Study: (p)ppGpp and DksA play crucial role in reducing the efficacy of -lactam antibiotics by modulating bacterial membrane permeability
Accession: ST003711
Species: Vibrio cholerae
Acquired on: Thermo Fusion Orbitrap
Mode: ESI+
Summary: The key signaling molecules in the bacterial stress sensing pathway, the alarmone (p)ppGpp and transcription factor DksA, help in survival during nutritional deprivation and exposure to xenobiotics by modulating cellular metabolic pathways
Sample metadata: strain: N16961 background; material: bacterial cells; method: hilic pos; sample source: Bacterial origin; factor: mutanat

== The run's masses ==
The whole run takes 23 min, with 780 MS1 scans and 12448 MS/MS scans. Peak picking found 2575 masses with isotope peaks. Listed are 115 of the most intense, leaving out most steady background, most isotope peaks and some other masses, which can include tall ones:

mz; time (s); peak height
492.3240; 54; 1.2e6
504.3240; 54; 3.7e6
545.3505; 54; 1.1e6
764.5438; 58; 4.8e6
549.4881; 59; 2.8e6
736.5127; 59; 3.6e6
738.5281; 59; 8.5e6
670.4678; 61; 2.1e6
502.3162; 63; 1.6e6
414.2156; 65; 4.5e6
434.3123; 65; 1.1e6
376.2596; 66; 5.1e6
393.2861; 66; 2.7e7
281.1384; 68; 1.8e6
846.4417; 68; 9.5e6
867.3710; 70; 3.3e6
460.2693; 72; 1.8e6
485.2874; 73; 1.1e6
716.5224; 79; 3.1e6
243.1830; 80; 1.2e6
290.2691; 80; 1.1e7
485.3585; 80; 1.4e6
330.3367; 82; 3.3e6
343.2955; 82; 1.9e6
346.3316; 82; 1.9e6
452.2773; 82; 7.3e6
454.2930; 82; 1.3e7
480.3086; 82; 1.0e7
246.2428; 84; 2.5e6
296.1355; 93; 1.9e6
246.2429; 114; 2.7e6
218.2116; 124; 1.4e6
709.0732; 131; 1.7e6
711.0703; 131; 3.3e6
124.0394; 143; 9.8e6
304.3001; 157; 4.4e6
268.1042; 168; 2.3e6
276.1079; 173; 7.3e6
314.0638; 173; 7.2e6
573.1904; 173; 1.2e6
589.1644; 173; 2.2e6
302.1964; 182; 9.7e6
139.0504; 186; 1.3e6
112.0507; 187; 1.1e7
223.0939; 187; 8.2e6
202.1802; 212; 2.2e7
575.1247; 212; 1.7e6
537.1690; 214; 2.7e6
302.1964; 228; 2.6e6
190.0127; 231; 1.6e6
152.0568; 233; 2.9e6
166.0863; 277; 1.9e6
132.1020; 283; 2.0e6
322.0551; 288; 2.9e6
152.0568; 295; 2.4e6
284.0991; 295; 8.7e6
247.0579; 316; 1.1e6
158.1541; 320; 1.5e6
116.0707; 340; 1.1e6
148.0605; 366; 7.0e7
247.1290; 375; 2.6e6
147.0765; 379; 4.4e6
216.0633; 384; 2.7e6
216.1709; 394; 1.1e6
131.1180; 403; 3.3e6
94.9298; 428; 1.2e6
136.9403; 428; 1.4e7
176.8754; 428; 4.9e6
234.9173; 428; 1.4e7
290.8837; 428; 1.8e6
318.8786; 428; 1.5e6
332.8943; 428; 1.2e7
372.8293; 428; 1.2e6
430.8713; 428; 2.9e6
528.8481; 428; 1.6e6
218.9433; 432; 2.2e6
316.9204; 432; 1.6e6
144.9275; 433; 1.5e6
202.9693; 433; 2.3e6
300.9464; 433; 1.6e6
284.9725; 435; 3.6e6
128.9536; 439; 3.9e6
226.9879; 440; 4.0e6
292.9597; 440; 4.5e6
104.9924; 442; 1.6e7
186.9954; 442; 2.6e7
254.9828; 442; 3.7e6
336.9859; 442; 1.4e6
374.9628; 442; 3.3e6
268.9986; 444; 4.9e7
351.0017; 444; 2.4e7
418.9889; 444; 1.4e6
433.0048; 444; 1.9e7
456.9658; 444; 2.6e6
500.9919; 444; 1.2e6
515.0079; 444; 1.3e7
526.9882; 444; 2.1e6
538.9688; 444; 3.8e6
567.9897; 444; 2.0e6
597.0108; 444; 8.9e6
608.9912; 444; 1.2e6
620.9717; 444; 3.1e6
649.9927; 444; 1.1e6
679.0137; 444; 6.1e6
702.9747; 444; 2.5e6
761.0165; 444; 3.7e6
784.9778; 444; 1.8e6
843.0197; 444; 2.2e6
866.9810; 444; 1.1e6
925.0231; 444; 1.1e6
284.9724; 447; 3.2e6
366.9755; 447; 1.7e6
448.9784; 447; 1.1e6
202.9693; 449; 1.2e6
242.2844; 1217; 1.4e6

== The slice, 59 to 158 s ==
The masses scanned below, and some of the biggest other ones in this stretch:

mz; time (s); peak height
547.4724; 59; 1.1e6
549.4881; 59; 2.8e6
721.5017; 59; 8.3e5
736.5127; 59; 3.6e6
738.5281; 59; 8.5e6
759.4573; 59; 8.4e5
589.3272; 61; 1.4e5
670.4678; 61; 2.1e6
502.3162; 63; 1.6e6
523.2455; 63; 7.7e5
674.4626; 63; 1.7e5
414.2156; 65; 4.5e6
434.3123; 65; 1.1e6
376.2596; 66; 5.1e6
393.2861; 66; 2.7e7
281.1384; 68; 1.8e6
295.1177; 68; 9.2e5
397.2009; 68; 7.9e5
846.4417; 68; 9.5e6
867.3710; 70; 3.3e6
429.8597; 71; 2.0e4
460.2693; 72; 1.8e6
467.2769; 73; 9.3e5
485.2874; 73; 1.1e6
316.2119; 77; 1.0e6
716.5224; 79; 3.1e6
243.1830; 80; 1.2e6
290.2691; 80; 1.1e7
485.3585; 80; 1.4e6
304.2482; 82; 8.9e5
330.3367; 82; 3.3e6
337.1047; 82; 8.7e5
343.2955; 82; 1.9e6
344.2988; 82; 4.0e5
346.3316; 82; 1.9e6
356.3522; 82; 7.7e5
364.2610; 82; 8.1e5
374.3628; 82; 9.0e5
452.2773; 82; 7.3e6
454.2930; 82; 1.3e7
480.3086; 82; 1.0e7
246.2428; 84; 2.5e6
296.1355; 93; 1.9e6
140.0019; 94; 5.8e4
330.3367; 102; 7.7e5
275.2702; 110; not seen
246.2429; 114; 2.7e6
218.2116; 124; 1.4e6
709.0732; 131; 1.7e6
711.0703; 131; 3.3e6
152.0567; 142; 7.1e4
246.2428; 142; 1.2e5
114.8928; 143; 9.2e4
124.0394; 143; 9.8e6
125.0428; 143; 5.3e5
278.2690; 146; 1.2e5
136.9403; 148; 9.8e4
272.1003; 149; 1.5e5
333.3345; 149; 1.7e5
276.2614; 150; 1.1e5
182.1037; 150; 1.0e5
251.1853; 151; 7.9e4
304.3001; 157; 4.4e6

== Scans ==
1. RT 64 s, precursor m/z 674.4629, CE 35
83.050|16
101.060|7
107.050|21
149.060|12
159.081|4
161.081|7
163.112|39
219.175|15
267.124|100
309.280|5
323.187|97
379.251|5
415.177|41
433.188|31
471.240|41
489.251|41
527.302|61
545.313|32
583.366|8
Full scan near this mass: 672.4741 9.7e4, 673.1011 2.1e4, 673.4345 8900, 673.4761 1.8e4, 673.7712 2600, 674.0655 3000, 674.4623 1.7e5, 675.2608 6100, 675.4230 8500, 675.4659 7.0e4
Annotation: [M+NH4]+ of C39H60O8, probably CC(C)(C)c1cc(CCC(=O)OCC(CO)(CO)COC(=O)CCc2cc(C(C)(C)C)c(O)c(C(C)(C)C)c2)cc(C(C)(C)C)c1O. Estimated probability 0.77. Class: Benzene and substituted derivatives.
Chance of each structure for C39H60O8 [M+NH4]+:
- CC(C)(C)c1cc(CCC(=O)OCC(CO)(CO)COC(=O)CCc2cc(C(C)(C)C)c(O)c(C(C)(C)C)c2)cc(C(C)(C)C)c1O 77%
- not listed 23%
Peak formulas, by exact mass:
- 545.313: C31H45O8+ loss of C8H19N
- 489.251: C27H37O8+ loss of C12H27N
- 433.188: C23H29O8+
- 323.187: C18H27O5+
- 309.280: C20H37O2+
- 267.124: C14H19O5+
- 219.175: C15H23O+
- 163.112: C11H15O+
- 161.081: C7H13O4+
- 159.081: C11H11O+
- 149.060: C9H9O2+
- 107.050: C7H7O+ hydroxybenzyl
- 101.060: C5H9O2+
- 83.050: C5H7O+

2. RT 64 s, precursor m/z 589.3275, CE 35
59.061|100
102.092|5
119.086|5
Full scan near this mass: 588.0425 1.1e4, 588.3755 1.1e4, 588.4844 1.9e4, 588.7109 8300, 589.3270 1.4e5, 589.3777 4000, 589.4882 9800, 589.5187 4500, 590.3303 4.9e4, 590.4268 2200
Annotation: Candidate ion formulas, none certain: C35H45N2O6+ 0.56. Assuming C35H45N2O6+: fragment formulas: 119.086 C9H11+, 102.092 C5H12NO+, 59.061 C2H7N2+.

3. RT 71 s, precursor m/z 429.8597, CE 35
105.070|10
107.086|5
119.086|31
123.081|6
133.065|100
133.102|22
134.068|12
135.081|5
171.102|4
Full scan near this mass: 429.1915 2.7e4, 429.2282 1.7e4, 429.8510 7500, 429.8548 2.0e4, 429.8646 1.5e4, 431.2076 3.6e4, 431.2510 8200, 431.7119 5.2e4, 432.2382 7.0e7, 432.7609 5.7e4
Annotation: No annotation.

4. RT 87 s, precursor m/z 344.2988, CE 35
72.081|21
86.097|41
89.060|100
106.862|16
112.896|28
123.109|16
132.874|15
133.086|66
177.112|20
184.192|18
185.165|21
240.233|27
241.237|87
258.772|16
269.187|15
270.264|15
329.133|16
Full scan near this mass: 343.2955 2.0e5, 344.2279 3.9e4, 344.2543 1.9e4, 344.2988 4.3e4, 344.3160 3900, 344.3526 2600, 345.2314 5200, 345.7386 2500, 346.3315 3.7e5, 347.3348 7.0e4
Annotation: Composition C19H39N2O3+; not identified further. Estimated probability 0.97. Class: Carboxylic acids and derivatives. What was isolated is the M+1 isotope of that ion. The spectrum may be mixed.

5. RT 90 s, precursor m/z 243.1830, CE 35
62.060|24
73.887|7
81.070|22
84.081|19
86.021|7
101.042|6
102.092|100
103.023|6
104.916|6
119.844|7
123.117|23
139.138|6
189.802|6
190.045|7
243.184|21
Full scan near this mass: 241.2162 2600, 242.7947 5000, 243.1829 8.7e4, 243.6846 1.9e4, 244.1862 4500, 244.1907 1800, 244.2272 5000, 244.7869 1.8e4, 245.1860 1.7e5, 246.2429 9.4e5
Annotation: Unknown.

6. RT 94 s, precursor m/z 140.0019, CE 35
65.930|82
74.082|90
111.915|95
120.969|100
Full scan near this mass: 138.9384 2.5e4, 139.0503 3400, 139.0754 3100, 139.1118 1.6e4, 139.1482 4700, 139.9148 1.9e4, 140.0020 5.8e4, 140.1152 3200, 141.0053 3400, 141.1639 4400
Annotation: Reads as inorganic or metal-containing ion. Estimated probability 0.65.

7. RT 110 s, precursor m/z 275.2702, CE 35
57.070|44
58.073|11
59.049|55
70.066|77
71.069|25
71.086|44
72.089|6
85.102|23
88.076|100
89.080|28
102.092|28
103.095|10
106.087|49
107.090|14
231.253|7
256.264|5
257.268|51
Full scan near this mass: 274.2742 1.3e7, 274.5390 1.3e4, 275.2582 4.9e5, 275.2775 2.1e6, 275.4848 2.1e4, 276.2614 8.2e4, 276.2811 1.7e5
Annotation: Candidate ion formulas, none certain: C15H35N2O2+ 0.13.

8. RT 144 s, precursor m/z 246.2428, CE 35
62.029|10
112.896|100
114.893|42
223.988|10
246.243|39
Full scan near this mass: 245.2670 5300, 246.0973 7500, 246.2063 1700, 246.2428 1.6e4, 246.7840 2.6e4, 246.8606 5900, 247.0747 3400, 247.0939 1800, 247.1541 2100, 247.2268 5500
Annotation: Ion formula probably C14H32NO2+. Some main peaks are unassigned, so the spectrum may be mixed. The spectrum may be mixed.

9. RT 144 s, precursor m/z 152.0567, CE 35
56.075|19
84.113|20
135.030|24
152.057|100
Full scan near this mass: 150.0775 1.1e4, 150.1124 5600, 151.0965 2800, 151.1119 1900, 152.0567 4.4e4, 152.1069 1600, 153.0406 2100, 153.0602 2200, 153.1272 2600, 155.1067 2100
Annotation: Composition C5H6N5O+; not identified further. A better scan would help confirm this.

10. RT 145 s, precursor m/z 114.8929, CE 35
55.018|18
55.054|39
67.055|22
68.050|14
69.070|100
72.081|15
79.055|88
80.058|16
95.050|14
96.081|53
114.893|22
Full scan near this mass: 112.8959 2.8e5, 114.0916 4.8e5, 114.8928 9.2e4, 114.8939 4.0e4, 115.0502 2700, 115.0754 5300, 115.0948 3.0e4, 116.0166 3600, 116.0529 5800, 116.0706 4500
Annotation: Not annotated.

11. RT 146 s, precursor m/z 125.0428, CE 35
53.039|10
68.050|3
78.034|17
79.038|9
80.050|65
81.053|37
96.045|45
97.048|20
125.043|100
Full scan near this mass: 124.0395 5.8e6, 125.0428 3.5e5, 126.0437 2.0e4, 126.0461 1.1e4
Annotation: Tentatively nicotinic acid, O=C(O)c1cccnc1 (C6H5NO2, [M+H]+). What was isolated is the M+1 isotope of that ion. Estimated probability 0.70.

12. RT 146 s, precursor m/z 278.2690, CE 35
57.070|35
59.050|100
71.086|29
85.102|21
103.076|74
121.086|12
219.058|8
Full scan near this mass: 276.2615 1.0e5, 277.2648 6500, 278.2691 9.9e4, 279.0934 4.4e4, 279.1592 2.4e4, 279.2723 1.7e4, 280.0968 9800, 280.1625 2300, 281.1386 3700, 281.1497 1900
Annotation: [M+NH4]+ of C15H32O3; a weak lead is 1-[2-(2-methoxyethoxy)ethoxy]decane, CCCCCCCCCCOCCOCCOC or something close to it. Estimated probability 0.52.
Peak formulas, by exact mass:
- 121.086: C5H13O3+ loss of C10H23N
- 103.076: C5H11O2+
- 85.102: C6H13+
- 71.086: C5H11+
- 59.050: C3H7O+
- 57.070: C4H9+

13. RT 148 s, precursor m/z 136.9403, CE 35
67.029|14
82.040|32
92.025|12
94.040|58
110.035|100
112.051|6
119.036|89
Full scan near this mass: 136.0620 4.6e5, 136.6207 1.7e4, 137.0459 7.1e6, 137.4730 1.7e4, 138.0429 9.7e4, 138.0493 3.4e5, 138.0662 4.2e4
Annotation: Unassigned. The spectrum may be mixed.

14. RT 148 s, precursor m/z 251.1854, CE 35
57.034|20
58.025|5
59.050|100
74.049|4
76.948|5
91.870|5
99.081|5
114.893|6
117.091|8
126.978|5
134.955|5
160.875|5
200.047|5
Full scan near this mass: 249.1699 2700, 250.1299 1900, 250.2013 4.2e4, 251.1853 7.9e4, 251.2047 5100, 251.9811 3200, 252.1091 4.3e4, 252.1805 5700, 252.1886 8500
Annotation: [M+H]+ of C12H26O5; a weak lead is Tetrapropylene glycol, CC(O)COC(C)COC(C)COC(C)CO or something close to it. Estimated probability 0.51. Class: Organooxygen compounds.
Chance of each structure for C12H26O5 [M+H]+:
- Tetrapropylene glycol, CC(O)COC(C)COC(C)COC(C)CO 37%
- CC(O)COCC(C)OC(C)COCC(C)O 7%
- 1-[2-[2-(2-hydroxypropoxy)propoxy]propoxy]propan-2-ol, CC(O)COCC(C)OCC(C)OCC(C)O 6%
- 3-[3-[3-(3-hydroxypropoxy)propoxy]propoxy]propan-1-ol, OCCCOCCCOCCCOCCCO 4%
- not listed 46%
Peak formulas, by exact mass:
- 117.091: C6H13O2+ loss of C6H14O3
- 99.081: C6H11O+
- 59.050: C3H7O+ loss of C9H20O4
- 57.034: C3H5O+

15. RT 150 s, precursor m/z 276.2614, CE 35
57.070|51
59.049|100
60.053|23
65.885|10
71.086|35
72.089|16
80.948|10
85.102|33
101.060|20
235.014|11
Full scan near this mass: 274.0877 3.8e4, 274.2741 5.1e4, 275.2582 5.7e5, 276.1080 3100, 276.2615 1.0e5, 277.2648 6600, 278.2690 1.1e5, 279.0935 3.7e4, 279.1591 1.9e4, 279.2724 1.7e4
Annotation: Ion C16H35O3+, likely [M+H]+ of C16H34O3; structure open. What was isolated is the M+1 isotope of that ion. Estimated probability 0.91.

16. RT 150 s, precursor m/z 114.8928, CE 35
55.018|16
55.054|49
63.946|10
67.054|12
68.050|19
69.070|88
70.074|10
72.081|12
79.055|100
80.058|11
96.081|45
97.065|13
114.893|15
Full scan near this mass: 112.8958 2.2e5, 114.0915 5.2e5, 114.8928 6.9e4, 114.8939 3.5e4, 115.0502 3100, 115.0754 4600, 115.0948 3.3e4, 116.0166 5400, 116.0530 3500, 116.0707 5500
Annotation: No confident match or formula. The spectrum may be mixed.

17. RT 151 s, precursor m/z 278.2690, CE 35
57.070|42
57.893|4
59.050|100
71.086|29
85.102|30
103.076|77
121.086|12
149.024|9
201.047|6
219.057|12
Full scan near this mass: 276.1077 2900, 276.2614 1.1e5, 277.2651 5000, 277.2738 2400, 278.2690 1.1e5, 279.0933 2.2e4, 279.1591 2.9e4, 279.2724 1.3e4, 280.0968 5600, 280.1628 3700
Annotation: [M+NH4]+ of C15H32O3; a weak lead is 1-[2-(2-methoxyethoxy)ethoxy]decane, CCCCCCCCCCOCCOCCOC or something close to it. Estimated probability 0.52.
Peak formulas, by exact mass:
- 121.086: C5H13O3+ loss of C10H23N
- 103.076: C5H11O2+
- 85.102: C6H13+
- 71.086: C5H11+
- 59.050: C3H7O+
- 57.070: C4H9+

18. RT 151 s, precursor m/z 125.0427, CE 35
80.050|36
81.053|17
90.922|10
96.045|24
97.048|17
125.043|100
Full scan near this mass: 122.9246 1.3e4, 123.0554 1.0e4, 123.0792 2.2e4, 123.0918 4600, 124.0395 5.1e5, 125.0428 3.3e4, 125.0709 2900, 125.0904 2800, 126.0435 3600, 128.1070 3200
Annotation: [M+H]+ of C6H5NO2, probably nicotinic acid, O=C(O)c1cccnc1. Estimated probability 0.70. Class: Pyridines and derivatives. What was isolated is the M+1 isotope of that ion.

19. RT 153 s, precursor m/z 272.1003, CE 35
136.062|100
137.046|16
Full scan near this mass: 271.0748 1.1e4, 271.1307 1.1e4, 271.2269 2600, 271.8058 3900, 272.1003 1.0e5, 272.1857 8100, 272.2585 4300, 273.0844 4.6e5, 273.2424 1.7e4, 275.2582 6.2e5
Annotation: Unknown.

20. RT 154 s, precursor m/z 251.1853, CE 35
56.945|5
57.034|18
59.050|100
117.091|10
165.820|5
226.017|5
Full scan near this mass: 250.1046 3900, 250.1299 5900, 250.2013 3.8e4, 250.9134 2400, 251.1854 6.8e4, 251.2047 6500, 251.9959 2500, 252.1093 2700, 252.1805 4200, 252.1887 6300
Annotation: [M+H]+ of C12H26O5; a weak lead is Tetrapropylene glycol, CC(O)COC(C)COC(C)COC(C)CO or something close to it. Estimated probability 0.51. Class: Organooxygen compounds.
Chance of each structure for C12H26O5 [M+H]+:
- Tetrapropylene glycol, CC(O)COC(C)COC(C)COC(C)CO 38%
- CC(O)COCC(C)OC(C)COCC(C)O 7%
- 1-[2-[2-(2-hydroxypropoxy)propoxy]propoxy]propan-2-ol, CC(O)COCC(C)OCC(C)OCC(C)O 6%
- 3-[3-[3-(3-hydroxypropoxy)propoxy]propoxy]propan-1-ol, OCCCOCCCOCCCOCCCO 4%
- not listed 45%
Peak formulas, by exact mass:
- 117.091: C6H13O2+ loss of C6H14O3
- 59.050: C3H7O+ loss of C9H20O4
- 57.034: C3H5O+

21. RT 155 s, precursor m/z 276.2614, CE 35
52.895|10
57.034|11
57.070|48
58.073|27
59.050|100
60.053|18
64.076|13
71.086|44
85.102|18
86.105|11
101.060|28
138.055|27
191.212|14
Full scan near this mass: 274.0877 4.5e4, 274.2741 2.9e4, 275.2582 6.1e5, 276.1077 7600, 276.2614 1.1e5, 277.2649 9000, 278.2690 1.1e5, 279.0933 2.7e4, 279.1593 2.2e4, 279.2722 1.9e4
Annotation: Ion C16H35O3+, likely [M+H]+ of C16H34O3; structure open. What was isolated is the M+1 isotope of that ion. Estimated probability 0.91.

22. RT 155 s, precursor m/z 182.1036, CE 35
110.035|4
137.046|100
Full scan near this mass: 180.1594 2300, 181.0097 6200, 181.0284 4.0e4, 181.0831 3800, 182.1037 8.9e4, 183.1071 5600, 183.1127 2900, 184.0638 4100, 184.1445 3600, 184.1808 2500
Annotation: Ion formula probably C7H12N5O+. Estimated probability 0.68.
Peak formulas, by exact mass:
- 137.046: C5H5N4O+ loss of C2H7N
- 110.035: C4H4N3O+ loss of C3H8N2

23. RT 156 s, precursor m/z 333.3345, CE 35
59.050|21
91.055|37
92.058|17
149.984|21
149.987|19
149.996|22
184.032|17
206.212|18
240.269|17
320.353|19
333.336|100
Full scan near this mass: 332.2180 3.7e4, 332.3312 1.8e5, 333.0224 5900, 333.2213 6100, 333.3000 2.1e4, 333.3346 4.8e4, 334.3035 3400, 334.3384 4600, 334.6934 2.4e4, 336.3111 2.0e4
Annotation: Composition C23H42N+; not identified further. What was isolated is the M+1 isotope of that ion.

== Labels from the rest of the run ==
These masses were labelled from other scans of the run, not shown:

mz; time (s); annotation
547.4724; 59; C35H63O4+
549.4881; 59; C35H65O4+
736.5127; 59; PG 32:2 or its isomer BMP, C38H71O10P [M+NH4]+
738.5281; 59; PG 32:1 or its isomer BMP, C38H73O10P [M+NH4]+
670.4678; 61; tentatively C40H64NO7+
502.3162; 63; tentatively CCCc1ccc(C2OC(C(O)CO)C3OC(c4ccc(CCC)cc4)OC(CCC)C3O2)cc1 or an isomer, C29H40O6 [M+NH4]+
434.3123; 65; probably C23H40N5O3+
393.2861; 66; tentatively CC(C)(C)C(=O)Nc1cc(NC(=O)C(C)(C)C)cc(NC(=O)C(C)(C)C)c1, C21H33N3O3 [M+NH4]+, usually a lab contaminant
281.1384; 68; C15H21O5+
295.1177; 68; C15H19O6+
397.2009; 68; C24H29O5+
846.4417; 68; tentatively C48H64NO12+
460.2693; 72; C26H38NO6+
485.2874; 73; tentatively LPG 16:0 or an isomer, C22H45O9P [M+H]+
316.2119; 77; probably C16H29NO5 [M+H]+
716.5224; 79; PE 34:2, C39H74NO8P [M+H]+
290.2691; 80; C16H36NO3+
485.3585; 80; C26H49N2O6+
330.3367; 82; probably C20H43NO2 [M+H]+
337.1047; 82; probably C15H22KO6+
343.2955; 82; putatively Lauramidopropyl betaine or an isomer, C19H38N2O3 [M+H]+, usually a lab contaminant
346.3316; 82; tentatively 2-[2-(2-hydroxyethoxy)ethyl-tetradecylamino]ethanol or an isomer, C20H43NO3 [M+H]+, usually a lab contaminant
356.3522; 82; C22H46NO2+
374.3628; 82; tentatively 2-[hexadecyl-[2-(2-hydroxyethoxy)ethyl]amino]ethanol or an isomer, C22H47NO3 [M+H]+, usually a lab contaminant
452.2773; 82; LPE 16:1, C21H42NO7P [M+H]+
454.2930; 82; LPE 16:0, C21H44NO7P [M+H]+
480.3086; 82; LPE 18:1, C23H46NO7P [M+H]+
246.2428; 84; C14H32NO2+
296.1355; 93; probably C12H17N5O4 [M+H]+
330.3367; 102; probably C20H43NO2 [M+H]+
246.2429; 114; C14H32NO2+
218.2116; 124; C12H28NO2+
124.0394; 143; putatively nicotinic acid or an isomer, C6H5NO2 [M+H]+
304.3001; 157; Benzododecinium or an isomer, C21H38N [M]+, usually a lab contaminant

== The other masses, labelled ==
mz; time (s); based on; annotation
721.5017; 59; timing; probably [M+H]+ of the molecule that gives 738.5281 (PG 32:1 or its isomer BMP)
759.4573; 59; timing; probably [M+K]+ of the molecule that gives 738.5281 (PG 32:1 or its isomer BMP)
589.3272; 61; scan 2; no label
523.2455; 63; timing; probably [M+K]+ of the molecule that gives 502.3162 (C29H40O6)
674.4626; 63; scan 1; likely CC(C)(C)c1cc(CCC(=O)OCC(CO)(CO)COC(=O)CCc2cc(C(C)(C)C)c(O)c(C(C)(C)C)c2)cc(C(C)(C)C)c1O, C39H60O8 [M+NH4]+, usually a lab contaminant
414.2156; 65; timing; probably [M+K]+ of the molecule that gives 393.2861 (C21H33N3O3), usually a lab contaminant
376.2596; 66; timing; probably [M+H]+ of the molecule that gives 393.2861 (C21H33N3O3), usually a lab contaminant
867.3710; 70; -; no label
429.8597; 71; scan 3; no label
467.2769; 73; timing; probably [M+H-H2O]+ of the molecule that gives 485.2874 (tentatively LPG 16:0 or an isomer)
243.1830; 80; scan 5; no label
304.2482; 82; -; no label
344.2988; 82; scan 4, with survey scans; probably an isotope peak of 343.2955
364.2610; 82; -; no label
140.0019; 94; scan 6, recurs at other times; probably an inorganic or metal-containing ion (perhaps background, or a peak's tail)
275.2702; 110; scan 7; no label
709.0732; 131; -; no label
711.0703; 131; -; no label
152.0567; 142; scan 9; probably C5H6N5O+
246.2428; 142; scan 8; tentatively C14H32NO2+ (the spectrum may be mixed)
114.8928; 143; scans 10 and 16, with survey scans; probably an isotope peak of 112.8959
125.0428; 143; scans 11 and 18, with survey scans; probably an isotope peak of 124.0394
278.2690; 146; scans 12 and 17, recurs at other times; tentatively 1-[2-(2-methoxyethoxy)ethoxy]decane or an isomer, C15H32O3 [M+NH4]+, usually a lab contaminant (perhaps background, or a peak's tail)
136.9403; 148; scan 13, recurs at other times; no label (perhaps background, or a peak's tail)
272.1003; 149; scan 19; no label
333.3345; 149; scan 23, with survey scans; probably an isotope peak of 332.3312
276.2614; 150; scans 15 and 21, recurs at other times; perhaps an isotope peak of C16H35O3+ (perhaps background, or a peak's tail)
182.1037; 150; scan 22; tentatively C7H12N5O+
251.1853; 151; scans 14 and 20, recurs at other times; tentatively Tetrapropylene glycol or an isomer, C12H26O5 [M+H]+, usually a lab contaminant (perhaps background, or a peak's tail)

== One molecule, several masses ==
- At 59 s, 3 masses probably come from one molecule, PG 32:1 or its isomer BMP (C38H73O10P): 738.5281 [M+NH4]+, 721.5017 [M+H]+ and 759.4573 [M+K]+.
- At 63 s, 2 masses probably come from one molecule, tentatively CCCc1ccc(C2OC(C(O)CO)C3OC(c4ccc(CCC)cc4)OC(CCC)C3O2)cc1 or an isomer (C29H40O6): 502.3162 [M+NH4]+ and 523.2455 [M+K]+.
- At 66 s, 3 masses probably come from one molecule, tentatively CC(C)(C)C(=O)Nc1cc(NC(=O)C(C)(C)C)cc(NC(=O)C(C)(C)C)c1 (C21H33N3O3), usually a lab contaminant: 393.2861 [M+NH4]+, 376.2596 [M+H]+ and 414.2156 [M+K]+.
- At 73 s, 2 masses probably come from one molecule, tentatively LPG 16:0 or an isomer (C22H45O9P): 485.2874 [M+H]+ and 467.2769 [M+H-H2O]+.